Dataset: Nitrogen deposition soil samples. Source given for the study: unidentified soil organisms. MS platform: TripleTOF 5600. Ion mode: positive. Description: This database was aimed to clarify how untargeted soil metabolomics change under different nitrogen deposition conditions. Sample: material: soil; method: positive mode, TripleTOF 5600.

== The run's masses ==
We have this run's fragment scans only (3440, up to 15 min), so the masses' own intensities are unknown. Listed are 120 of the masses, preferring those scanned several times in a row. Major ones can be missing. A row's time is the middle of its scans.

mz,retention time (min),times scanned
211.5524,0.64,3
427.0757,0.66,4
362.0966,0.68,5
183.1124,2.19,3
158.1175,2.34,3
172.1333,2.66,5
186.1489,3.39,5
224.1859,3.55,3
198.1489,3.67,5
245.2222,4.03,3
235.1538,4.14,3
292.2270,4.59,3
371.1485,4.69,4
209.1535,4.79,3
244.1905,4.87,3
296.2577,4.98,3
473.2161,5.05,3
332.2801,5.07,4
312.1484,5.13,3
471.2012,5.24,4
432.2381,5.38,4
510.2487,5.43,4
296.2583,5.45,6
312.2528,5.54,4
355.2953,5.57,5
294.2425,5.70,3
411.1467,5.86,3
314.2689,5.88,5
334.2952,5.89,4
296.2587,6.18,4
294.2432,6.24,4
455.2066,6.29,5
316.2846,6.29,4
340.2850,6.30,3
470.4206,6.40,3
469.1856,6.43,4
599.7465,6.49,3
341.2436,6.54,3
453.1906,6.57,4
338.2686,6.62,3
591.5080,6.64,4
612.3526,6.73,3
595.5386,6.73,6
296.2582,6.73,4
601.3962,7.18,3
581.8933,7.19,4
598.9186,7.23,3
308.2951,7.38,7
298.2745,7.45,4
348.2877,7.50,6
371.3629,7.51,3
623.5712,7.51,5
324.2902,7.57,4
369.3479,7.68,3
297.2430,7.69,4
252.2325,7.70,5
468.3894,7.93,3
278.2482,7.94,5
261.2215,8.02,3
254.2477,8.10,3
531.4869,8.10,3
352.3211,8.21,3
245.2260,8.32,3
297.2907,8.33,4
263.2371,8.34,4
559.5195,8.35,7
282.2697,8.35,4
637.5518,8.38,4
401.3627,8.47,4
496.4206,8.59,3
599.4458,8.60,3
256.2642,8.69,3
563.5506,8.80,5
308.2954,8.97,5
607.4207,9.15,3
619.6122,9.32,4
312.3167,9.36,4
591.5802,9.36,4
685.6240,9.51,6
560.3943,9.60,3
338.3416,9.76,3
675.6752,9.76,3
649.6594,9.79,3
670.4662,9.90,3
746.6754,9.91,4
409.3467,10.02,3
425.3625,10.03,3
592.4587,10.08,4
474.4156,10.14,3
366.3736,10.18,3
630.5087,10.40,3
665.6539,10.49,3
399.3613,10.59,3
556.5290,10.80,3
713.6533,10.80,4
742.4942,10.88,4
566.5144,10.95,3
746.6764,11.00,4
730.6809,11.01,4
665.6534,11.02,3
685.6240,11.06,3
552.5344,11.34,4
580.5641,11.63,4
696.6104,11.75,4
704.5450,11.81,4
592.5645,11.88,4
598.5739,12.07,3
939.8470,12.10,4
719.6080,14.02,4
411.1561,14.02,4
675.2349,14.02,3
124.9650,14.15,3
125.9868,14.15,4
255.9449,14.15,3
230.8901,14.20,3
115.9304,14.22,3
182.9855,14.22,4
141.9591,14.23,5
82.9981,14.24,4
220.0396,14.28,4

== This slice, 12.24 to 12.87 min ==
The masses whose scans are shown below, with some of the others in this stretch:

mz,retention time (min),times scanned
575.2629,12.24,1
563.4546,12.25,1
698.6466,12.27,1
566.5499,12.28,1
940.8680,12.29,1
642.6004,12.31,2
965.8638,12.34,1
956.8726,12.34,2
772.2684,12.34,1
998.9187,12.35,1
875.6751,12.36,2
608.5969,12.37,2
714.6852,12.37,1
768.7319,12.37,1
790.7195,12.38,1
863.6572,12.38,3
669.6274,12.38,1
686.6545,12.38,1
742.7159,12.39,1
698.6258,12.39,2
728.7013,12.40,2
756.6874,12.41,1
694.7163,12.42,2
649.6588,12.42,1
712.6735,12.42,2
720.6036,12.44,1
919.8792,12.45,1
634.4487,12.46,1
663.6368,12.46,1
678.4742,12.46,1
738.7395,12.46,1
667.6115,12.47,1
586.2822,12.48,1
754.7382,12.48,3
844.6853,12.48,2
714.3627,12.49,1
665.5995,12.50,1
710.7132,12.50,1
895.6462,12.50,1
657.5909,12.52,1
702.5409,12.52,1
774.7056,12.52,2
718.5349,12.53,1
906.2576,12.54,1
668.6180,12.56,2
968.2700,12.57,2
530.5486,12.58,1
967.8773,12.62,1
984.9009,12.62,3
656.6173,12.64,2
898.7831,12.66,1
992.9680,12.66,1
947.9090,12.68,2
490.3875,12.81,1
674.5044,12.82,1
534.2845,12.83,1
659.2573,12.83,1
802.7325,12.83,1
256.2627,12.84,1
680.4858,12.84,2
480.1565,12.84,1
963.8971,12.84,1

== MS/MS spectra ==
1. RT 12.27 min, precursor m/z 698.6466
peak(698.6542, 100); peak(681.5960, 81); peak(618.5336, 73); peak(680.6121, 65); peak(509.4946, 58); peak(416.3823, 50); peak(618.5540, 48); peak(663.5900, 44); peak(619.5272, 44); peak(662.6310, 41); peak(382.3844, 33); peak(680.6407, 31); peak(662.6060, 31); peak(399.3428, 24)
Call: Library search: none. No confident formula. Losses from the precursor: H2O to 680.6407.

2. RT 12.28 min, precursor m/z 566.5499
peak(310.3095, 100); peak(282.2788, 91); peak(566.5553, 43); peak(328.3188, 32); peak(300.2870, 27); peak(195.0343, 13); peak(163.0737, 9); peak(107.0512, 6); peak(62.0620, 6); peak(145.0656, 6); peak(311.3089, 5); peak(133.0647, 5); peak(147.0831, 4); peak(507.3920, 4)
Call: C36H72NO3+; most likely C36H71NO3 as [M+H]+. No structure assigned. Confidence 0.95. Likely class: Fatty Acyls.
Chance of each structure for C36H71NO3 [M+H]+:
  6% N-hexadecanoyl-N-(2-hydroxyethyl)octadecanamide, CCCCCCCCCCCCCCCCCC(=O)N(CCO)C(=O)CCCCCCCCCCCCCCC
  3% CCCCCCCCCCCCCCCCCC(=O)NCCOC(=O)CCCCCCCCCCCCCCC (in silico)
  3% CCCCCCCCCCCCCCCCCC(=O)OCCNC(=O)CCCCCCCCCCCCCCC (in silico)
  88% not listed
Fragment ions:
  566.5553 C36H72NO3+ (precursor)
  328.3188 C20H42NO2+
  310.3095 C20H40NO+
  282.2788 C18H36NO+
  133.0647 C9H9O+

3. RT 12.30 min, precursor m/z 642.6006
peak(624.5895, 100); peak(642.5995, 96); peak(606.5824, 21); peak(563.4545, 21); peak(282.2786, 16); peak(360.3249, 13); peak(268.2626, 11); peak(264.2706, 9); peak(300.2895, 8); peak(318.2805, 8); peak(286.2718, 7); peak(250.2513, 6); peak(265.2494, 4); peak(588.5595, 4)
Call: Likely the lipid Cer 39:0;O4 (C39H79NO5, [M+H]+). Confidence 0.79.
Fragment ions:
  642.5995 C39H80NO5+ (precursor)
  624.5895 C39H78NO4+ (loss of H2O)
  606.5824 C39H76NO3+ (loss of 2 H2O)
  588.5595 C35H74NO5+ (loss of C4H6)
  318.2805 C21H36NO+
  300.2895 C18H38NO2+
  286.2718 C17H36NO2+
  282.2786 C18H36NO+
  268.2626 C17H34NO+
  264.2706 C18H34N+
  250.2513 C17H32N+

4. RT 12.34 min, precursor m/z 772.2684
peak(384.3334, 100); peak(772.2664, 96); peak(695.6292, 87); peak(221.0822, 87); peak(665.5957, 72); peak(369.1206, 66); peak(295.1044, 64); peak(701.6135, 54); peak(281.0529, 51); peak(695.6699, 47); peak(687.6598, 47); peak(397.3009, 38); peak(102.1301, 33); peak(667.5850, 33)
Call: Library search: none. No confident formula.

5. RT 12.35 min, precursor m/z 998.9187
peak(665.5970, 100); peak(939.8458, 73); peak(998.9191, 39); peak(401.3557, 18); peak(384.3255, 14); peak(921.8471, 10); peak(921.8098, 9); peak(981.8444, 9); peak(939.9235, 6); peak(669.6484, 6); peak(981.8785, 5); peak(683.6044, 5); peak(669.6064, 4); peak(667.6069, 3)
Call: Tentative composition C64H120NO6+. This scan alone may not settle the call. Confidence 0.77.
Fragment ions:
  998.9191 C64H120NO6+ (precursor)
  981.8785 C64H117O6+ (loss of NH3)
  939.8458 C61H111O6+ (loss of C3H9N)
  669.6064 C41H81O6+
  384.3255 C26H42NO+

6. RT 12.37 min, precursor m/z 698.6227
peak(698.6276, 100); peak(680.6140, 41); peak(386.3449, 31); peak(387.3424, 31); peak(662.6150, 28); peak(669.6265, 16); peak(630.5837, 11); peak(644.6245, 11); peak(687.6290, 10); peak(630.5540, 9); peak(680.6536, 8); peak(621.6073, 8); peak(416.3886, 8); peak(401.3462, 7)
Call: Tentative composition C42H84NO6+. This scan alone may not settle the call. Confidence 0.76.
Fragment ions:
  698.6276 C42H84NO6+ (precursor)
  680.6140 C42H82NO5+ (loss of H2O)
  644.6245 C39H82NO5+ (loss of C3H2O)
  630.5837 C41H76NO3+

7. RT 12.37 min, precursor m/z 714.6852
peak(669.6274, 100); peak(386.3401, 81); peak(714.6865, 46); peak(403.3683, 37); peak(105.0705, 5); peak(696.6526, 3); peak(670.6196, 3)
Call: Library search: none. Ranked ion formulas (unconfirmed): C46H88N3O2+, score 0.52. Under C46H88N3O2+: fragment formulas: 669.6274 C44H81N2O2+, 403.3683 C26H47N2O+, 386.3401 C26H44NO+, 105.0705 C8H9+. Losses from the precursor: C2H7N to 669.6274.

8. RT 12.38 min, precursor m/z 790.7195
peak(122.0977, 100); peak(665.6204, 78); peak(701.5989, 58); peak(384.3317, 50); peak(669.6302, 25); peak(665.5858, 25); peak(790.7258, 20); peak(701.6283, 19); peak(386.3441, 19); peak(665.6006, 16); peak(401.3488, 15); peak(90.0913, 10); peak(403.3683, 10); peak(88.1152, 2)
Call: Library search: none. No confident formula. Low-mass fragments fit 122.0977 C8H12N+, 90.0913 C4H12NO+.

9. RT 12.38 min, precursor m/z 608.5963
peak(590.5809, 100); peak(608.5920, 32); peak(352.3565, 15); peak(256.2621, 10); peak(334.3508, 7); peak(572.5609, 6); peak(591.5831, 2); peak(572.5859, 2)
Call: Tentative composition C39H78NO3+. This scan alone may not settle the call.

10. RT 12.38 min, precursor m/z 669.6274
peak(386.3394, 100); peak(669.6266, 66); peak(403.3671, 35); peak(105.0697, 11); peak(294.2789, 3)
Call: [M+H]+ of C44H80N2O2; a weak lead is CCCCCCCCCCCCCCCCCC(=O)NCc1cccc(CNC(=O)CCCCCCCCCCCCCCCCC)c1 or something close to it. Confidence 0.59.
Fragment ions:
  669.6266 C44H81N2O2+ (precursor)
  403.3671 C26H47N2O+
  386.3394 C26H44NO+
  105.0697 C8H9+

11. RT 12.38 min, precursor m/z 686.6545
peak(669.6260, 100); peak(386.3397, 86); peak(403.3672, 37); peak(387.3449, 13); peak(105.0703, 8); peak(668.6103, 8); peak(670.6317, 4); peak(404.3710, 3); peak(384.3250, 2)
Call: Elutes with scan 10, and together they fit one molecule, C44H80N2O2, as [M+H]+ there and [M+NH4]+ here. So this ion is probably C44H84N3O2+.
Chance of each structure for C44H80N2O2 [M+NH4]+:
  48% CCCCCCCCCCCCCCCCCC(=O)NCc1cccc(CNC(=O)CCCCCCCCCCCCCCCCC)c1
  3% CCCCCCCCCCCCCCCCCC(=O)NCc1ccc(CNC(=O)CCCCCCCCCCCCCCCCC)cc1
  49% not listed
Fragment ions:
  669.6260 C44H81N2O2+ (loss of NH3)
  403.3672 C26H47N2O+
  386.3397 C26H44NO+
  105.0703 C8H9+

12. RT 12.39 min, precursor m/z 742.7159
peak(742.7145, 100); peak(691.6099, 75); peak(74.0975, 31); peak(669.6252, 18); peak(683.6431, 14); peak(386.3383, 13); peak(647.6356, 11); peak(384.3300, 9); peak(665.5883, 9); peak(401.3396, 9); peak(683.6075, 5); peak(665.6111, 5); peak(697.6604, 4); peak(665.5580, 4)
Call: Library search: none. No confident formula. Losses from the precursor: C3H9N to 683.6431. Low-mass fragments fit 74.0975 C4H12N+.

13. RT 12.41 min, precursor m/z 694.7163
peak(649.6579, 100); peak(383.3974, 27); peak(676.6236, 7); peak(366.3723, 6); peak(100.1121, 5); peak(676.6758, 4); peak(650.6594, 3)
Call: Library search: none. Ranked ion formulas (unconfirmed): C49H92N+, score 0.45. Losses from the precursor: C2H7N to 649.6579.

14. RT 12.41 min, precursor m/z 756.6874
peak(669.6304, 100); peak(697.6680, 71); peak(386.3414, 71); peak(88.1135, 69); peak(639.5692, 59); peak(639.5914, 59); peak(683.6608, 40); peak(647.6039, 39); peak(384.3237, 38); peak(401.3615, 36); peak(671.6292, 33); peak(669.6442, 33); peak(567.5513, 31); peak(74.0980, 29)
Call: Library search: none. Ranked ion formulas (unconfirmed): C49H90NO4+, score 0.54. Under C49H90NO4+: fragment formulas: 671.6292 C45H83O3+, 647.6039 C42H79O4+, 639.5914 C47H75+, 639.5692 C43H75O3+, 567.5513 C40H71O+, 401.3615 C24H49O4+, 386.3414 C26H44NO+.

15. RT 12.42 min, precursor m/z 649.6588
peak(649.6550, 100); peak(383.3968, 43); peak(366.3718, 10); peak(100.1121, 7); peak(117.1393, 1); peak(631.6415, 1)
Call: [M+H]+ of C42H84N2O2; a weak lead is N-[6-(octadecanoylamino)hexyl]octadecanamide, CCCCCCCCCCCCCCCCCC(=O)NCCCCCCNC(=O)CCCCCCCCCCCCCCCCC or something close to it. Confidence 0.62. Likely class: Fatty Acyls.
Fragment ions:
  649.6550 C42H85N2O2+ (precursor)
  383.3968 C24H51N2O+
  366.3718 C24H48NO+
  100.1121 C6H14N+

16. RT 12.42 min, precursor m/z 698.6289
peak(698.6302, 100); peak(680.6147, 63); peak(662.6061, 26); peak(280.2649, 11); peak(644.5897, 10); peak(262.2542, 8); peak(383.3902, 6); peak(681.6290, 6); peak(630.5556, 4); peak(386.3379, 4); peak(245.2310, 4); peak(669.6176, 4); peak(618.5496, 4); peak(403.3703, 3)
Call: C42H84NO6+; most likely C42H83NO6 as [M+H]+. No structure assigned. Confidence 0.85.
Fragment ions:
  698.6302 C42H84NO6+ (precursor)
  680.6147 C42H82NO5+ (loss of H2O)
  662.6061 C42H80NO4+ (loss of 2 H2O)
  618.5496 C39H72NO4+
  383.3902 C25H51O2+
  280.2649 C18H34NO+
  262.2542 C18H32N+

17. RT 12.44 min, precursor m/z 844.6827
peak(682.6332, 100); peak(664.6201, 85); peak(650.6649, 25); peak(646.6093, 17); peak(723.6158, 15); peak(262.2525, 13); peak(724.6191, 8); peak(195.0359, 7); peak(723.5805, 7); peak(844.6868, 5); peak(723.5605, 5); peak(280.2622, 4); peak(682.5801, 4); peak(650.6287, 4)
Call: C48H94NO10+; most likely C48H93NO10 as [M+H]+. No structure assigned. Confidence 0.95.
Fragment ions:
  844.6868 C48H94NO10+ (precursor)
  724.6191 C47H82NO4+
  723.6158 C44H83O7+
  682.6332 C42H84NO5+
  664.6201 C42H82NO4+
  650.6649 C46H84N+
  646.6093 C42H80NO3+
  280.2622 C18H34NO+
  262.2525 C18H32N+

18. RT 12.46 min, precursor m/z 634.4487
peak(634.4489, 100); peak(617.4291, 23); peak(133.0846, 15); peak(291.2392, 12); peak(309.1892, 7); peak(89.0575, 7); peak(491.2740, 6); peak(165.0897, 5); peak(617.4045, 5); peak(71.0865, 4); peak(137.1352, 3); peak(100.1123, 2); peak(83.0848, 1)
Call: Tentative composition C33H64NO10+. This scan alone may not settle the call. Confidence 0.64.
Fragment ions:
  634.4489 C33H64NO10+ (precursor)
  617.4291 C33H61O10+ (loss of NH3)
  309.1892 C14H29O7+
  165.0897 C10H13O2+
  133.0846 C6H13O3+
  83.0848 C6H11+
  71.0865 C5H11+

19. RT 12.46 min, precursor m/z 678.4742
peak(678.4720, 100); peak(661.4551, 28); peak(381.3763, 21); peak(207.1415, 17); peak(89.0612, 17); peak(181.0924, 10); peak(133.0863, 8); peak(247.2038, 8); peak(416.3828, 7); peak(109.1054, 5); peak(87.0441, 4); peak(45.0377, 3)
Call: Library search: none. No confident formula. Low-mass fragments fit 89.0612 C4H9O2+, 87.0441 C4H7O2+.

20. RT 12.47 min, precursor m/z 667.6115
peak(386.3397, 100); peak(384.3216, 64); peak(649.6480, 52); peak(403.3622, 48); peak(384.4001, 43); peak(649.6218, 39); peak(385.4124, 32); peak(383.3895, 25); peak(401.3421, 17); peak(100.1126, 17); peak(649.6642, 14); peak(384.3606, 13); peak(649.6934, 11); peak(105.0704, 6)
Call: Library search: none. No confident formula. Low-mass fragments fit 105.0704 C8H9+, 100.1126 C6H14N+.

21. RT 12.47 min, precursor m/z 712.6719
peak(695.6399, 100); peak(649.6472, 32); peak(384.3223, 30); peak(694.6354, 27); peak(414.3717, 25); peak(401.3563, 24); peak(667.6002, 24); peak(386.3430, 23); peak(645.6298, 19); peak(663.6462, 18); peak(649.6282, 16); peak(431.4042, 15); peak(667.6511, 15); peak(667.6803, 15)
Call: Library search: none. No confident formula. Losses from the precursor: CH3NO to 667.6511.

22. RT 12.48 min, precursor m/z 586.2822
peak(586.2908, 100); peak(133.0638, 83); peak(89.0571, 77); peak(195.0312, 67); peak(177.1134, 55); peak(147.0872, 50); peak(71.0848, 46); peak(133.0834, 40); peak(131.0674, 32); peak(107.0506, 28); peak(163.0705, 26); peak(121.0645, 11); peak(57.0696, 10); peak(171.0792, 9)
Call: Tentative composition C35H40NO7+. This scan alone may not settle the call. Confidence 0.77.
Fragment ions:
  171.0792 C12H11O+
  133.0638 C9H9O+
  121.0645 C8H9O+
  107.0506 C7H7O+
  71.0848 C5H11+
  57.0696 C4H9+

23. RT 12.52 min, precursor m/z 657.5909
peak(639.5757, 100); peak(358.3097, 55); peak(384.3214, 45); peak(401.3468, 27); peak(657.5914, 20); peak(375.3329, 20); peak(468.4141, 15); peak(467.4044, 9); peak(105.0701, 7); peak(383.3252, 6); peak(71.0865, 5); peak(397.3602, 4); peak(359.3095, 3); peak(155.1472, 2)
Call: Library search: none. No confident formula. Low-mass fragments fit 105.0701 C8H9+, 71.0865 C5H11+.

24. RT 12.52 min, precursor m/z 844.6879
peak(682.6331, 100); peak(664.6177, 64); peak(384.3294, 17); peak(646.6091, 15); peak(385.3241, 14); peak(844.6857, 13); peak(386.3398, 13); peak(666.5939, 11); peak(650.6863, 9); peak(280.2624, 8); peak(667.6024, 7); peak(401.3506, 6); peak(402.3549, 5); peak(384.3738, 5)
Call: C48H94NO10+; most likely C48H93NO10 as [M+H]+. No structure assigned. Confidence 0.94. Likely class: Sphingolipids.
Fragment ions:
  844.6857 C48H94NO10+ (precursor)
  682.6331 C42H84NO5+
  667.6024 C45H79O3+
  650.6863 C43H88NO2+
  646.6091 C42H80NO3+
  402.3549 C23H48NO4+
  386.3398 C26H44NO+
  384.3294 C26H42NO+
  280.2624 C18H34NO+

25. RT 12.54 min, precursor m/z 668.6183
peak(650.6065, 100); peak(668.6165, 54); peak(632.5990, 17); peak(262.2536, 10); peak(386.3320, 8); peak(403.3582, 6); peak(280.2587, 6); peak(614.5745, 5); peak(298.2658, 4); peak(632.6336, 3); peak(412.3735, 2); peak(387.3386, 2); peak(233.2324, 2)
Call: C41H82NO5+; most likely C41H81NO5 as [M+H]+. No structure assigned. Confidence 0.96. Likely class: Sphingolipids.
Fragment ions:
  668.6165 C41H82NO5+ (precursor)
  650.6065 C41H80NO4+ (loss of H2O)
  632.5990 C41H78NO3+ (loss of 2 H2O)
  614.5745 C37H76NO5+ (loss of C4H6)
  262.2536 C18H32N+

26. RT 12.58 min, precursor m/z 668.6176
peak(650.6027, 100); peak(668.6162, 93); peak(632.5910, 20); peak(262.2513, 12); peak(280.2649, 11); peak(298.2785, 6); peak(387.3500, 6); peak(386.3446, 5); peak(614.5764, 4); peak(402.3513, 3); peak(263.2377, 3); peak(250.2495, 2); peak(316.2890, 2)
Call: C41H82NO5+; most likely C41H81NO5 as [M+H]+. No structure assigned. Confidence 0.99. Likely class: Sphingolipids.
Fragment ions:
  668.6162 C41H82NO5+ (precursor)
  650.6027 C41H80NO4+ (loss of H2O)
  614.5764 C37H76NO5+ (loss of C4H6)
  387.3500 C23H47O4+
  280.2649 C18H34NO+
  262.2513 C18H32N+

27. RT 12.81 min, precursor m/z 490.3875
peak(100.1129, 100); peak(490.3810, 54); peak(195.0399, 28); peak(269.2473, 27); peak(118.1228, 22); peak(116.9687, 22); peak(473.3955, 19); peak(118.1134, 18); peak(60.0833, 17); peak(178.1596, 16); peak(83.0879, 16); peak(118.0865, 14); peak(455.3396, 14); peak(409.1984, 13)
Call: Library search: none. No confident formula. Low-mass fragments fit 118.1228 C6H16NO+, 118.0865 C5H12NO2+, 100.1129 C6H14N+.

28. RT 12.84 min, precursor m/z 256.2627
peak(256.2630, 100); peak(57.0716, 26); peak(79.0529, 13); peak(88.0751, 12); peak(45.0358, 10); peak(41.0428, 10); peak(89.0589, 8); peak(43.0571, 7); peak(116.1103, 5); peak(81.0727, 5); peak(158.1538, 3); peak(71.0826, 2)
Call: C16H34NO+; most likely C16H33NO as [M+H]+. No structure assigned.

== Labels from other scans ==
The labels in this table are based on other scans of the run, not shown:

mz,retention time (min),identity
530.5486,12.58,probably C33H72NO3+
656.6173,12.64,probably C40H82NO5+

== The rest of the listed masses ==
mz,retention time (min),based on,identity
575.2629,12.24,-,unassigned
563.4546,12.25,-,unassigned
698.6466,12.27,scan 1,unassigned
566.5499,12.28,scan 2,probably C36H71NO3 [M+H]+
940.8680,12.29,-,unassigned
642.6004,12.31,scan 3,"likely Cer 39:0;O4, C39H79NO5 [M+H]+"
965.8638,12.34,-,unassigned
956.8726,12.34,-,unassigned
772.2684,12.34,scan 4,unassigned
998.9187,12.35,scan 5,tentatively C64H120NO6+
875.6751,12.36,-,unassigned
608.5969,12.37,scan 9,tentatively C39H78NO3+
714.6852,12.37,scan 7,unassigned
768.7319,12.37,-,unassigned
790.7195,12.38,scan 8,unassigned
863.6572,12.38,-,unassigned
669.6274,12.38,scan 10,"tentatively CCCCCCCCCCCCCCCCCC(=O)NCc1cccc(CNC(=O)CCCCCCCCCCCCCCCCC)c1 or an isomer, C44H80N2O2 [M+H]+, usually a lab contaminant"
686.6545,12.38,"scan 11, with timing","probably [M+NH4]+ of the molecule that gives 669.6274 (C44H80N2O2), usually a lab contaminant"
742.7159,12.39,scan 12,unassigned
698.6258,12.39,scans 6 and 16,probably C42H83NO6 [M+H]+
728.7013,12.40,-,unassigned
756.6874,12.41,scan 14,unassigned
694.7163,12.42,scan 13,unassigned
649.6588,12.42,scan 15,"tentatively N-[6-(octadecanoylamino)hexyl]octadecanamide or an isomer, C42H84N2O2 [M+H]+, usually a lab contaminant"
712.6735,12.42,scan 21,unassigned
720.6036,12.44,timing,probably [M+Na]+ of the molecule that gives 698.6258 (C42H83NO6)
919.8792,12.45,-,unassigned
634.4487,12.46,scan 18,tentatively C33H64NO10+
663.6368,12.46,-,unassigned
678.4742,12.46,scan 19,unassigned
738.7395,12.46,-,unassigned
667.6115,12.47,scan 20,unassigned
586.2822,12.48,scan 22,tentatively C35H40NO7+
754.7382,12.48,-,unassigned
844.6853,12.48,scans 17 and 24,probably C48H93NO10 [M+H]+
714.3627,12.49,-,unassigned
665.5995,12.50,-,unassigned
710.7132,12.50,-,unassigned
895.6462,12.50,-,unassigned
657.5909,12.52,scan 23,unassigned
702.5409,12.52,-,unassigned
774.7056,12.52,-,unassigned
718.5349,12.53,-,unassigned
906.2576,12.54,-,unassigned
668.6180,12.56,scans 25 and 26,probably C41H81NO5 [M+H]+
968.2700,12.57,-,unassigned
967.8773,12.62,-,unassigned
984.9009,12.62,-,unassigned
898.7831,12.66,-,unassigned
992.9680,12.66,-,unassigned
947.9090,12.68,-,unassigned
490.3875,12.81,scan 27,unassigned
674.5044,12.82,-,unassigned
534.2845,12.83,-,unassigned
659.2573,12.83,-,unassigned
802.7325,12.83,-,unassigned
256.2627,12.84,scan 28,probably C16H33NO [M+H]+
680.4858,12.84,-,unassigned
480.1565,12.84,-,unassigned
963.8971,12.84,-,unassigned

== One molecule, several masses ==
- At 12.38 min, 2 masses probably come from one molecule, tentatively CCCCCCCCCCCCCCCCCC(=O)NCc1cccc(CNC(=O)CCCCCCCCCCCCCCCCC)c1 or an isomer (C44H80N2O2), usually a lab contaminant: 669.6274 [M+H]+ and 686.6545 [M+NH4]+.
- At 12.39 min, 2 masses probably come from one molecule, C42H83NO6: 698.6258 [M+H]+ and 720.6036 [M+Na]+.